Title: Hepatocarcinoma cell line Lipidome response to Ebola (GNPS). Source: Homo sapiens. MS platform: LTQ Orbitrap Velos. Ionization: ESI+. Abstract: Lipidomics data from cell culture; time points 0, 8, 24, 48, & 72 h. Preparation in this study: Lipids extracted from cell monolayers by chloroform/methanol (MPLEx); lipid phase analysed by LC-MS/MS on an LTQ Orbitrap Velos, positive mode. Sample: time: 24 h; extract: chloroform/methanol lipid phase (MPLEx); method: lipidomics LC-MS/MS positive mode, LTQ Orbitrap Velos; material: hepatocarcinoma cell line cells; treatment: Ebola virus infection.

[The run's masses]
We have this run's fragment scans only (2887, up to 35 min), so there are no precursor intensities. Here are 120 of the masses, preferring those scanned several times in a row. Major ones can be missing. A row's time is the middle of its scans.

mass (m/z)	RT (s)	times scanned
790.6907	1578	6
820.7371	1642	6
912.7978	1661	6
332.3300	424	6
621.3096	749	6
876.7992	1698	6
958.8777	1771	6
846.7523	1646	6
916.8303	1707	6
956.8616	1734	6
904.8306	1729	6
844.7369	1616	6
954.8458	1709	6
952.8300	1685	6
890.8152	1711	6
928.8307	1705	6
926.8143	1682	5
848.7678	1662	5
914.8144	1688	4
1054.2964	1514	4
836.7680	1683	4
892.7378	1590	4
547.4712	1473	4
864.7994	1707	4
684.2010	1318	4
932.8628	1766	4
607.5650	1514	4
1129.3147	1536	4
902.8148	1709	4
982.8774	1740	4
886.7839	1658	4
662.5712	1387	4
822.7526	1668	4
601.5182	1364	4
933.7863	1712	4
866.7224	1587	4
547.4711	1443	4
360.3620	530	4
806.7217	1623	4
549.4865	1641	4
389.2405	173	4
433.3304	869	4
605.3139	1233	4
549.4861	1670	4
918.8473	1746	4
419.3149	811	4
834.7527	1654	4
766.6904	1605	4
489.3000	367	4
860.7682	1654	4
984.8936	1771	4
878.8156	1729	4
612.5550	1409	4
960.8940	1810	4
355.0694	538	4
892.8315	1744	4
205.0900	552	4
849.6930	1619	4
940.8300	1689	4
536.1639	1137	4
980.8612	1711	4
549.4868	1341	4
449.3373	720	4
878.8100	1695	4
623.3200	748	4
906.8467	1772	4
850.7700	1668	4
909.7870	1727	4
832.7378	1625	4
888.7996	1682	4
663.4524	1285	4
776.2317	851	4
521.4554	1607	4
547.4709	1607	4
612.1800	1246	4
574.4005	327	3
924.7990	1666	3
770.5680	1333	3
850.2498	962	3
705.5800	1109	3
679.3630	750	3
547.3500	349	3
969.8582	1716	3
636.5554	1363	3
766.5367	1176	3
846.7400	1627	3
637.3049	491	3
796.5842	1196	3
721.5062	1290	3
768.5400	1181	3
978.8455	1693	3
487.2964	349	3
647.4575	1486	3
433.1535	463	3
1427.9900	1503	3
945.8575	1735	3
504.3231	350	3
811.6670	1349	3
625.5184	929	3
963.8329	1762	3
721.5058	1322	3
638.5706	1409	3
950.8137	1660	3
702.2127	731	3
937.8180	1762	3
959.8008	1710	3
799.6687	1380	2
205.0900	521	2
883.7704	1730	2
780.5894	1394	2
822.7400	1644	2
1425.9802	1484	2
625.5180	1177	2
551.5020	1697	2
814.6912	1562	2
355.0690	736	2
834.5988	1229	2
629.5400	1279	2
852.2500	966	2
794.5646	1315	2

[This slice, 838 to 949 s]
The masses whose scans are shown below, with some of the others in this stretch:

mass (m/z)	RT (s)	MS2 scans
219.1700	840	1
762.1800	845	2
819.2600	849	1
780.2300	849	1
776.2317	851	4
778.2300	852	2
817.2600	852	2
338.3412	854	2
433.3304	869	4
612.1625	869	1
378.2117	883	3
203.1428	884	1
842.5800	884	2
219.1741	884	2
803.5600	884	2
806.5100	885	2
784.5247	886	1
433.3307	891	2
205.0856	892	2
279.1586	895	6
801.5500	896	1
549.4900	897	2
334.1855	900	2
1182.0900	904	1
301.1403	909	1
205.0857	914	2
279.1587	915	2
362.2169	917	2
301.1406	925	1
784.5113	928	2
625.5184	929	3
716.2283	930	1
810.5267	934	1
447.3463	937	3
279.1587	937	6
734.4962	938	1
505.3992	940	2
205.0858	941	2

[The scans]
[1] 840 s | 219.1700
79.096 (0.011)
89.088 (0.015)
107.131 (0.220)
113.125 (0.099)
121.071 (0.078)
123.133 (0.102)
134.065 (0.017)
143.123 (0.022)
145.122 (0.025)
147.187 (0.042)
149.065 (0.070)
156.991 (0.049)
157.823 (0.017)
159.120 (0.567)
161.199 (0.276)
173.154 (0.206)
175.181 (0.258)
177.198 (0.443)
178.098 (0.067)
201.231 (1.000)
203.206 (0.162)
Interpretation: Precursor loses CO2 to 175.181. Fragments with one fitting formula: 173.154 C10H21O2+.

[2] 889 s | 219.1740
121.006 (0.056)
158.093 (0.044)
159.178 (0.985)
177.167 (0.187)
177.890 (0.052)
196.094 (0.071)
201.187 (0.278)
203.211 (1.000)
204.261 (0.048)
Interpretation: Best ion formula, uncertain: C15H23O+. This scan alone may not settle the call. Some main peaks are unassigned, so the spectrum may be mixed.

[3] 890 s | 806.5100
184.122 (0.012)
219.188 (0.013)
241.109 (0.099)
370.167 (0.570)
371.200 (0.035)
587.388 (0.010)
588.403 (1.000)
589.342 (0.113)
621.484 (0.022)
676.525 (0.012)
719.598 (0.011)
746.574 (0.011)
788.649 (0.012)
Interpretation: Best ion formula, uncertain: C48H69N3NaO6+. This scan alone may not settle the call.
Chance of each structure for C48H69N3O6 [M+Na]+: Irganox 3114, CC(C)(C)c1cc(Cn2c(=O)n(Cc3cc(C(C)(C)C)c(O)c(C(C)(C)C)c3)c(=O)n(Cc3cc(C(C)(C)C)c(O)c(C(C)(C)C)c3)c2=O)cc(C(C)(C)C)c1O: 0.28; something else: 0.72
Assigned peaks: m/z 370.167 C24H22N2O2+•; m/z 589.342 C37H46N2NaO3+

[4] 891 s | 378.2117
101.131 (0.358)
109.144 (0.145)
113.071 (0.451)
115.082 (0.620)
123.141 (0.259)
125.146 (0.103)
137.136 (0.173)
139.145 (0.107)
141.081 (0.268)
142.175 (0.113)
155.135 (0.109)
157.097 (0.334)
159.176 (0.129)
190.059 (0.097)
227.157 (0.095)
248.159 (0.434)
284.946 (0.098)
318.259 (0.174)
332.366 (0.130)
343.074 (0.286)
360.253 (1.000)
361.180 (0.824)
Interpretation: Fragments with one fitting formula: 157.097 C7H13N2O2+, 113.071 C5H9N2O+.

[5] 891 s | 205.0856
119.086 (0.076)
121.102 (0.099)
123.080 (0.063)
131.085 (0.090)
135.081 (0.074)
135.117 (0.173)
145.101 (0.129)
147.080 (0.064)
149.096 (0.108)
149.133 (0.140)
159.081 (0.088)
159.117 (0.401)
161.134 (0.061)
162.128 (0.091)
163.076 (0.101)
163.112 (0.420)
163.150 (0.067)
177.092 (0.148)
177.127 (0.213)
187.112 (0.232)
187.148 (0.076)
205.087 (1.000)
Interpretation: Best ion formula, uncertain: C12H13O3+. This scan alone may not settle the call.

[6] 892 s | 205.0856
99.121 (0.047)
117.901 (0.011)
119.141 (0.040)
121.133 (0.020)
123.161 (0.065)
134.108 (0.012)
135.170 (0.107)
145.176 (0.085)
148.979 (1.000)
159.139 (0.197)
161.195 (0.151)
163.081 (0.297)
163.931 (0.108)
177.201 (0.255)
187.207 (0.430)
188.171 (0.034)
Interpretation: Best ion formula, uncertain: C12H13O3+. This scan alone may not settle the call. Some main peaks are unassigned, so the spectrum may be mixed.

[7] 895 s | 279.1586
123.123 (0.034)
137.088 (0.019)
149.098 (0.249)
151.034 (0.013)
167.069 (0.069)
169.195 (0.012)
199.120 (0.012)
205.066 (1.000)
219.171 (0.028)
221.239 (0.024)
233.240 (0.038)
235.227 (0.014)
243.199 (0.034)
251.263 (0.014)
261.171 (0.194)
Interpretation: Ion formula C16H23O4+; adduct and structure open. This scan alone may not settle the call. Some main peaks are unassigned, so the spectrum may be mixed.

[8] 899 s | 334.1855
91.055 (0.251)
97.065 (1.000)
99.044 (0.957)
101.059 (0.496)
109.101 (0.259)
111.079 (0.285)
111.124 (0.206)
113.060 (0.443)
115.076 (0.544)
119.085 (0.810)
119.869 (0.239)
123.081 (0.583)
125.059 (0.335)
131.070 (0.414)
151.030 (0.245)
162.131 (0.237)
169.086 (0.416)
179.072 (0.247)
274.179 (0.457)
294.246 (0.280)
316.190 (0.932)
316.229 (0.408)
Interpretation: Best ion formula, uncertain: C15H28NO7+. The call may need more than this one scan.
Assigned peaks: m/z 91.055 C7H7+; m/z 97.065 C6H9O+; m/z 99.044 C5H7O2+; m/z 101.059 C5H9O2+; m/z 109.101 C8H13+; m/z 113.060 C6H9O2+; m/z 115.076 C6H11O2+; m/z 119.085 C9H11+; m/z 123.081 C8H11O+; m/z 125.059 C7H9O2+; m/z 131.070 C6H11O3+; m/z 169.086 C9H13O3+; m/z 179.072 C13H9N+•

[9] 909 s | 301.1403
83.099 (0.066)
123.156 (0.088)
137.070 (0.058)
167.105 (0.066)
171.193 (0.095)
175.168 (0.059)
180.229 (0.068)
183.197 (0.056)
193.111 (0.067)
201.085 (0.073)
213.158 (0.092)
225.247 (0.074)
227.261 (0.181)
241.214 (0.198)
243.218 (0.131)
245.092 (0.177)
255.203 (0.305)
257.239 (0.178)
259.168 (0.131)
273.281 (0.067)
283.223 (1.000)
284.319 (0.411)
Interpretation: Best ion formula, uncertain: C16H22NaO4+. This scan alone may not settle the call. Some main peaks are unassigned, so the spectrum may be mixed.

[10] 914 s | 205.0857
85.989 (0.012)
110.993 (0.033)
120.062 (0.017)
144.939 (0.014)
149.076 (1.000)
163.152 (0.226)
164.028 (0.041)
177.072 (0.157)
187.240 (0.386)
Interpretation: Best ion formula, uncertain: C12H13O3+. Some main peaks are unassigned, so the spectrum may be mixed.

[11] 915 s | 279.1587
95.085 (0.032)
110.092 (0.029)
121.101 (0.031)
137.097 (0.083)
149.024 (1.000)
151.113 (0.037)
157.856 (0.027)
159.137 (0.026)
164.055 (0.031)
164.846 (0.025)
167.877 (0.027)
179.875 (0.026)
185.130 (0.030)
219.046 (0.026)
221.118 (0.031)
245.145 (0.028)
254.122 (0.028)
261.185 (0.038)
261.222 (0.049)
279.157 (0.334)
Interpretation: Likely formula C16H22O4 ([M+H]+, ion C16H23O4+). Class: Benzene and substituted derivatives. This scan alone may not settle the call.
Assigned peaks: m/z 137.097 C9H13O+; m/z 149.024 C8H5O3+; m/z 279.157 C16H23O4+ (precursor)

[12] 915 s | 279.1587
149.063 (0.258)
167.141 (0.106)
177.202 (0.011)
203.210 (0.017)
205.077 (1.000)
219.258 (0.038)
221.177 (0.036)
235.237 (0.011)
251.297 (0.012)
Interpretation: Ion formula C16H23O4+; adduct and structure open. This scan alone may not settle the call. Some main peaks are unassigned, so the spectrum may be mixed.

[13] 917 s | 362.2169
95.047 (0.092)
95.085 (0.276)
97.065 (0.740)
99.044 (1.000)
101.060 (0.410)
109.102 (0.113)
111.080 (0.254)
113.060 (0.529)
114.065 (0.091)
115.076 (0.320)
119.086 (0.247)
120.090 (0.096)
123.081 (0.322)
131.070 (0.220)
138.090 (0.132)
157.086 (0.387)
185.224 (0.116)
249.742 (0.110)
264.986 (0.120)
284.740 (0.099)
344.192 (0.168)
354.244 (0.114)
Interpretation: Best ion formula, uncertain: C17H32NO7+.
Assigned peaks: m/z 95.085 C7H11+; m/z 97.065 C6H9O+; m/z 99.044 C5H7O2+; m/z 101.060 C5H9O2+; m/z 109.102 C8H13+; m/z 111.080 C7H11O+; m/z 113.060 C6H9O2+; m/z 115.076 C6H11O2+; m/z 119.086 C9H11+; m/z 123.081 C8H11O+; m/z 131.070 C6H11O3+; m/z 157.086 C8H13O3+

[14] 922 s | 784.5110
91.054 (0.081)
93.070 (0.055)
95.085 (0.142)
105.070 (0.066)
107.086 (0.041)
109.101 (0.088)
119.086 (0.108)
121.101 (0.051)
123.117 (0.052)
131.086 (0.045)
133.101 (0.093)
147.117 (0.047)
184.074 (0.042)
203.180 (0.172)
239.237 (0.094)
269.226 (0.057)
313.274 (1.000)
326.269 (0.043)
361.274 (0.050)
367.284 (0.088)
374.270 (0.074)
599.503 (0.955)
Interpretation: Fragments are those of a phosphatidylserine. Mass fits PS 36:4, C42H74NO10P, as [M+H]+. Sum composition; the individual chains are not resolved.
Assigned peaks: m/z 91.054 C7H7+; m/z 93.070 C7H9+; m/z 95.085 C7H11+; m/z 105.070 C8H9+; m/z 107.086 C8H11+; m/z 109.101 C8H13+; m/z 119.086 C9H11+; m/z 121.101 C9H13+; m/z 123.117 C9H15+; m/z 131.086 C10H11+; m/z 133.101 C10H13+; m/z 147.117 C11H15+; m/z 203.180 C15H23+; m/z 239.237 C16H31O+; m/z 269.226 C20H29+; m/z 313.274 C19H37O3+; m/z 326.269 C19H36NO3+; m/z 361.274 C23H37O3+; m/z 367.284 C22H39O4+; m/z 374.270 C23H36NO3+; m/z 599.503 C39H67O4+

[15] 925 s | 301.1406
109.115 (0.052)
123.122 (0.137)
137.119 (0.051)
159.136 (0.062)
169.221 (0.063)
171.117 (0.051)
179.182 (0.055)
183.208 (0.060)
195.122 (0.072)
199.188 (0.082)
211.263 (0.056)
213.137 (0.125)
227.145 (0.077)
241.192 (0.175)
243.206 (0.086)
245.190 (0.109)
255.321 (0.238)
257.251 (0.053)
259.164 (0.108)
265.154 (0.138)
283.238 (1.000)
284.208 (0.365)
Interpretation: Ion formula C16H22NaO4+; adduct and structure open. Another ion of the same compound would help confirm this. Some main peaks are unassigned, so the spectrum may be mixed.

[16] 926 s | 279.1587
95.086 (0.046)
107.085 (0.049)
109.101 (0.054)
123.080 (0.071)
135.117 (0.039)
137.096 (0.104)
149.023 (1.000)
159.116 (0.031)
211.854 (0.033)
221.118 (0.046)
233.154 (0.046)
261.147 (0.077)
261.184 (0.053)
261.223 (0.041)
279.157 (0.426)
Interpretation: Likely formula C16H22O4 ([M+H]+, ion C16H23O4+).
Assigned peaks: m/z 95.086 C7H11+; m/z 107.085 C8H11+; m/z 109.101 C8H13+; m/z 123.080 C8H11O+; m/z 137.096 C9H13O+; m/z 149.023 C8H5O3+; m/z 221.118 C13H17O3+ (loss of C3H6O); m/z 233.154 C15H21O2+ (loss of CH2O2); m/z 279.157 C16H23O4+ (precursor)

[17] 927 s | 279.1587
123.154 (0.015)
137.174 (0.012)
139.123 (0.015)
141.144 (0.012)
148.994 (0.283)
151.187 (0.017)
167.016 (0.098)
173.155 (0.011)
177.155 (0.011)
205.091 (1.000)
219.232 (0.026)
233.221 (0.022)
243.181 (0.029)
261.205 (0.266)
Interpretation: Best ion formula, uncertain: C16H23O4+. Some main peaks are unassigned, so the spectrum may be mixed.

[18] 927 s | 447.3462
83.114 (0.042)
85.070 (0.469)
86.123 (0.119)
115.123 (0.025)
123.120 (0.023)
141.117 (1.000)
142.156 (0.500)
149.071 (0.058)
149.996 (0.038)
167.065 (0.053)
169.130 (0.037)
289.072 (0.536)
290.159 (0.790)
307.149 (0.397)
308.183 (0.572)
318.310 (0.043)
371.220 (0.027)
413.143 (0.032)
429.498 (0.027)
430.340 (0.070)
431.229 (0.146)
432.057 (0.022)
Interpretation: Best ion formula, uncertain: C28H47O4+. This scan alone may not settle the call. Some main peaks are unassigned, so the spectrum may be mixed.

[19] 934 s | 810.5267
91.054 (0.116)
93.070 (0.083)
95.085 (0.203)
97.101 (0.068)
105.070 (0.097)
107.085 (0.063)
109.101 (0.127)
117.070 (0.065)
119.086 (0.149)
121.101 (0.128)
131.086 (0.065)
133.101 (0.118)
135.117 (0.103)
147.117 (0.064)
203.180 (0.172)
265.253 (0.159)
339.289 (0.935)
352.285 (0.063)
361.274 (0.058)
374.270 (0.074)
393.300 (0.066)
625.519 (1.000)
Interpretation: Lipid: PS 38:5 (C44H76NO10P, [M+H]+). Sum composition; the individual chains are not resolved.
Assigned peaks: m/z 91.054 C7H7+; m/z 93.070 C7H9+; m/z 95.085 C7H11+; m/z 97.101 C7H13+; m/z 105.070 C8H9+; m/z 107.085 C8H11+; m/z 109.101 C8H13+; m/z 117.070 C9H9+; m/z 119.086 C9H11+; m/z 121.101 C9H13+; m/z 131.086 C10H11+; m/z 133.101 C10H13+; m/z 135.117 C10H15+; m/z 147.117 C11H15+; m/z 203.180 C15H23+; m/z 265.253 C18H33O+; m/z 339.289 C21H39O3+; m/z 352.285 C21H38NO3+; m/z 361.274 C23H37O3+; m/z 374.270 C23H36NO3+; m/z 393.300 C24H41O4+

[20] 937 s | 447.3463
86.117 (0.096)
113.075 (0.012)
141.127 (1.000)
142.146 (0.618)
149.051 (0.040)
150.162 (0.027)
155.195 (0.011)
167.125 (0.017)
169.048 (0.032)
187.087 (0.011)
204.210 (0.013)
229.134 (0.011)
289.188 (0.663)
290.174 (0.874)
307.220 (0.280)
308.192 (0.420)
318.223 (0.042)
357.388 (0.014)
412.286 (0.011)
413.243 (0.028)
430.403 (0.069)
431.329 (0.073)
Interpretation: Best ion formula, uncertain: C28H47O4+. Some main peaks are unassigned, so the spectrum may be mixed.

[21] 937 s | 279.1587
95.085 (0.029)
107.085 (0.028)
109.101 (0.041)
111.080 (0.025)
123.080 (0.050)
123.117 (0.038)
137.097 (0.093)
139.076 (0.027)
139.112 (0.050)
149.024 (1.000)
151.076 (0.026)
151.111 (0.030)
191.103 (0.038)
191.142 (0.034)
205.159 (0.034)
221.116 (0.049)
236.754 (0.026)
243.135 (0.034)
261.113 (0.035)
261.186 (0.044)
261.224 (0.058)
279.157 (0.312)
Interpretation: Likely formula C16H22O4 ([M+H]+, ion C16H23O4+).
Assigned peaks: m/z 109.101 C8H13+; m/z 123.080 C8H11O+; m/z 137.097 C9H13O+; m/z 139.112 C9H15O+; m/z 149.024 C8H5O3+; m/z 279.157 C16H23O4+ (precursor)

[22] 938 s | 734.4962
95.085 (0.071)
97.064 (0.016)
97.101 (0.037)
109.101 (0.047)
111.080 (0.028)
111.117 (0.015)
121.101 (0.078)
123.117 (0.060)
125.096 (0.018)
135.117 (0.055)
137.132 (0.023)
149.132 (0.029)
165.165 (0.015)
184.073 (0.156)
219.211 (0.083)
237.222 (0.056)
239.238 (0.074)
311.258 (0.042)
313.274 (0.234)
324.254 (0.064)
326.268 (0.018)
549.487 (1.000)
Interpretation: PS 32:1, C38H72NO10P, [M+H]+; phosphatidylserine by its class-specific fragments.
Assigned peaks: m/z 95.085 C7H11+; m/z 109.101 C8H13+; m/z 121.101 C9H13+; m/z 123.117 C9H15+; m/z 135.117 C10H15+; m/z 219.211 C16H27+; m/z 237.222 C16H29O+; m/z 239.238 C16H31O+; m/z 311.258 C19H35O3+; m/z 313.274 C19H37O3+; m/z 324.254 C19H34NO3+; m/z 549.487 C35H65O4+

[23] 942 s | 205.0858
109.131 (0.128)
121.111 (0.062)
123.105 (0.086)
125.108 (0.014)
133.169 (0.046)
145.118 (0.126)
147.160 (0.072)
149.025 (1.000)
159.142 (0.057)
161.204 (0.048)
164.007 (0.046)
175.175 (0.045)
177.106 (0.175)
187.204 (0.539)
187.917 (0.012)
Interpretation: Ion formula C12H13O3+; adduct and structure open. May be an in-source fragment. Some main peaks are unassigned, so the spectrum may be mixed.

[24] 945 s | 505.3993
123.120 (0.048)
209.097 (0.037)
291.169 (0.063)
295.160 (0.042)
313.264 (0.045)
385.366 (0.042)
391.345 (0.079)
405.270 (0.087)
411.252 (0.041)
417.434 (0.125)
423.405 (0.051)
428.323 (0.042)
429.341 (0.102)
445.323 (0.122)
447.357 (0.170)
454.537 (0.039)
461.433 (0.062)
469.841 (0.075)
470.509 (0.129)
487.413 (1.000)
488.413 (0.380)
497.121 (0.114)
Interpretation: Best ion formula, uncertain: C30H53N2O4+. This scan alone may not settle the call. Some main peaks are unassigned, so the spectrum may be mixed.

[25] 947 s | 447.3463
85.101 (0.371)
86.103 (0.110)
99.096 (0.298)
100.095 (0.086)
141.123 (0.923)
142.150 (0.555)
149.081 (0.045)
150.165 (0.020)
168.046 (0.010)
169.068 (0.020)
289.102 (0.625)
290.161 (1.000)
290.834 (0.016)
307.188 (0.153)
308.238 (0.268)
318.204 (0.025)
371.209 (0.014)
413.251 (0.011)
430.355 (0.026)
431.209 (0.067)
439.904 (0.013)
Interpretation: Best ion formula, uncertain: C28H47O4+. This scan alone may not settle the call. Some main peaks are unassigned, so the spectrum may be mixed.

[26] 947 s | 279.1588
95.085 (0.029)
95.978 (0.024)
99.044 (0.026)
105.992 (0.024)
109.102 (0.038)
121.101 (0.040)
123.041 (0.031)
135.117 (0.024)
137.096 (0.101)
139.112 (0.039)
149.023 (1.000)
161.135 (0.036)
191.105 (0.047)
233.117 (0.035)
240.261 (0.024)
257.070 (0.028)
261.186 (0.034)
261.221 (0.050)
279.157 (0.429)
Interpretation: Likely formula C16H22O4 ([M+H]+, ion C16H23O4+).
Assigned peaks: m/z 121.101 C9H13+; m/z 137.096 C9H13O+; m/z 149.023 C8H5O3+; m/z 279.157 C16H23O4+ (precursor)

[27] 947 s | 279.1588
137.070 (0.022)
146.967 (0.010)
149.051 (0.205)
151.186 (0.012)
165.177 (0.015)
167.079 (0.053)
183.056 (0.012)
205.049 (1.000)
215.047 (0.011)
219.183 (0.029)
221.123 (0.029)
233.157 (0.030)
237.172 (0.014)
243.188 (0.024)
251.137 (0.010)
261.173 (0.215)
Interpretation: Ion formula C16H23O4+; adduct and structure open. This scan alone may not settle the call. Some main peaks are unassigned, so the spectrum may be mixed.

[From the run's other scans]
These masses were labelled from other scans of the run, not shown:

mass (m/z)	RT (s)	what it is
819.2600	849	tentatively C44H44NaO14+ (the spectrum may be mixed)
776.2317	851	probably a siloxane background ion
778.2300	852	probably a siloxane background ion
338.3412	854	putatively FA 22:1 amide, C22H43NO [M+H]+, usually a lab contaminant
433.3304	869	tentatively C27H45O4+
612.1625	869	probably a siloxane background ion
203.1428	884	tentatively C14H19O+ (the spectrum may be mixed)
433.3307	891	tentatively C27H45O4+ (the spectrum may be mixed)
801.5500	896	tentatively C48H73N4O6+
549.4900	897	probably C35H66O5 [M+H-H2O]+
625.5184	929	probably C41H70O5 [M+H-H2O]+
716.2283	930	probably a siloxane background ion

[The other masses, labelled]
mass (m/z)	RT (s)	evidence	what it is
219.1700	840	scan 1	not assigned
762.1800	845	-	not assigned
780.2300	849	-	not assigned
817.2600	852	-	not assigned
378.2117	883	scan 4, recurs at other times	not assigned (perhaps background, or a peak's tail)
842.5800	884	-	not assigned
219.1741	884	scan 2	tentatively C15H23O+ (the spectrum may be mixed)
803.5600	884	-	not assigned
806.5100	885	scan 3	tentatively C48H69N3NaO6+
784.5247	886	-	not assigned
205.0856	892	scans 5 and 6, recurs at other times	tentatively C12H13O3+ (perhaps background, or a peak's tail)
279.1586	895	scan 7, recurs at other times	probably C16H23O4+ (the spectrum may be mixed) (perhaps background, or a peak's tail)
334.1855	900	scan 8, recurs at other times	tentatively C15H28NO7+ (perhaps background, or a peak's tail)
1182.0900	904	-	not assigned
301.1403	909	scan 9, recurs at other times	tentatively C16H22NaO4+ (the spectrum may be mixed) (perhaps background, or a peak's tail)
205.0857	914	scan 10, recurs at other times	tentatively C12H13O3+ (the spectrum may be mixed) (perhaps background, or a peak's tail)
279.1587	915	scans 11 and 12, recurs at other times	probably C16H22O4 [M+H]+ (perhaps background, or a peak's tail)
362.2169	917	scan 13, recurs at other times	tentatively C17H32NO7+ (perhaps background, or a peak's tail)
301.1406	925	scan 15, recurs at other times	probably C16H22NaO4+ (the spectrum may be mixed) (perhaps background, or a peak's tail)
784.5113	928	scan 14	PS 36:4, C42H74NO10P [M+H]+
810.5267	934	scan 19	PS 38:5, C44H76NO10P [M+H]+
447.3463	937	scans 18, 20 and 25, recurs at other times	tentatively C28H47O4+ (the spectrum may be mixed) (perhaps background, or a peak's tail)
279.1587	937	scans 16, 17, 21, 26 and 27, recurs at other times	probably C16H22O4 [M+H]+ (perhaps background, or a peak's tail)
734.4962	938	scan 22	PS 32:1, C38H72NO10P [M+H]+
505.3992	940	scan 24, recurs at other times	tentatively C30H53N2O4+ (the spectrum may be mixed) (perhaps background, or a peak's tail)
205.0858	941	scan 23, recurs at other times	probably C12H13O3+ (the spectrum may be mixed) (perhaps background, or a peak's tail)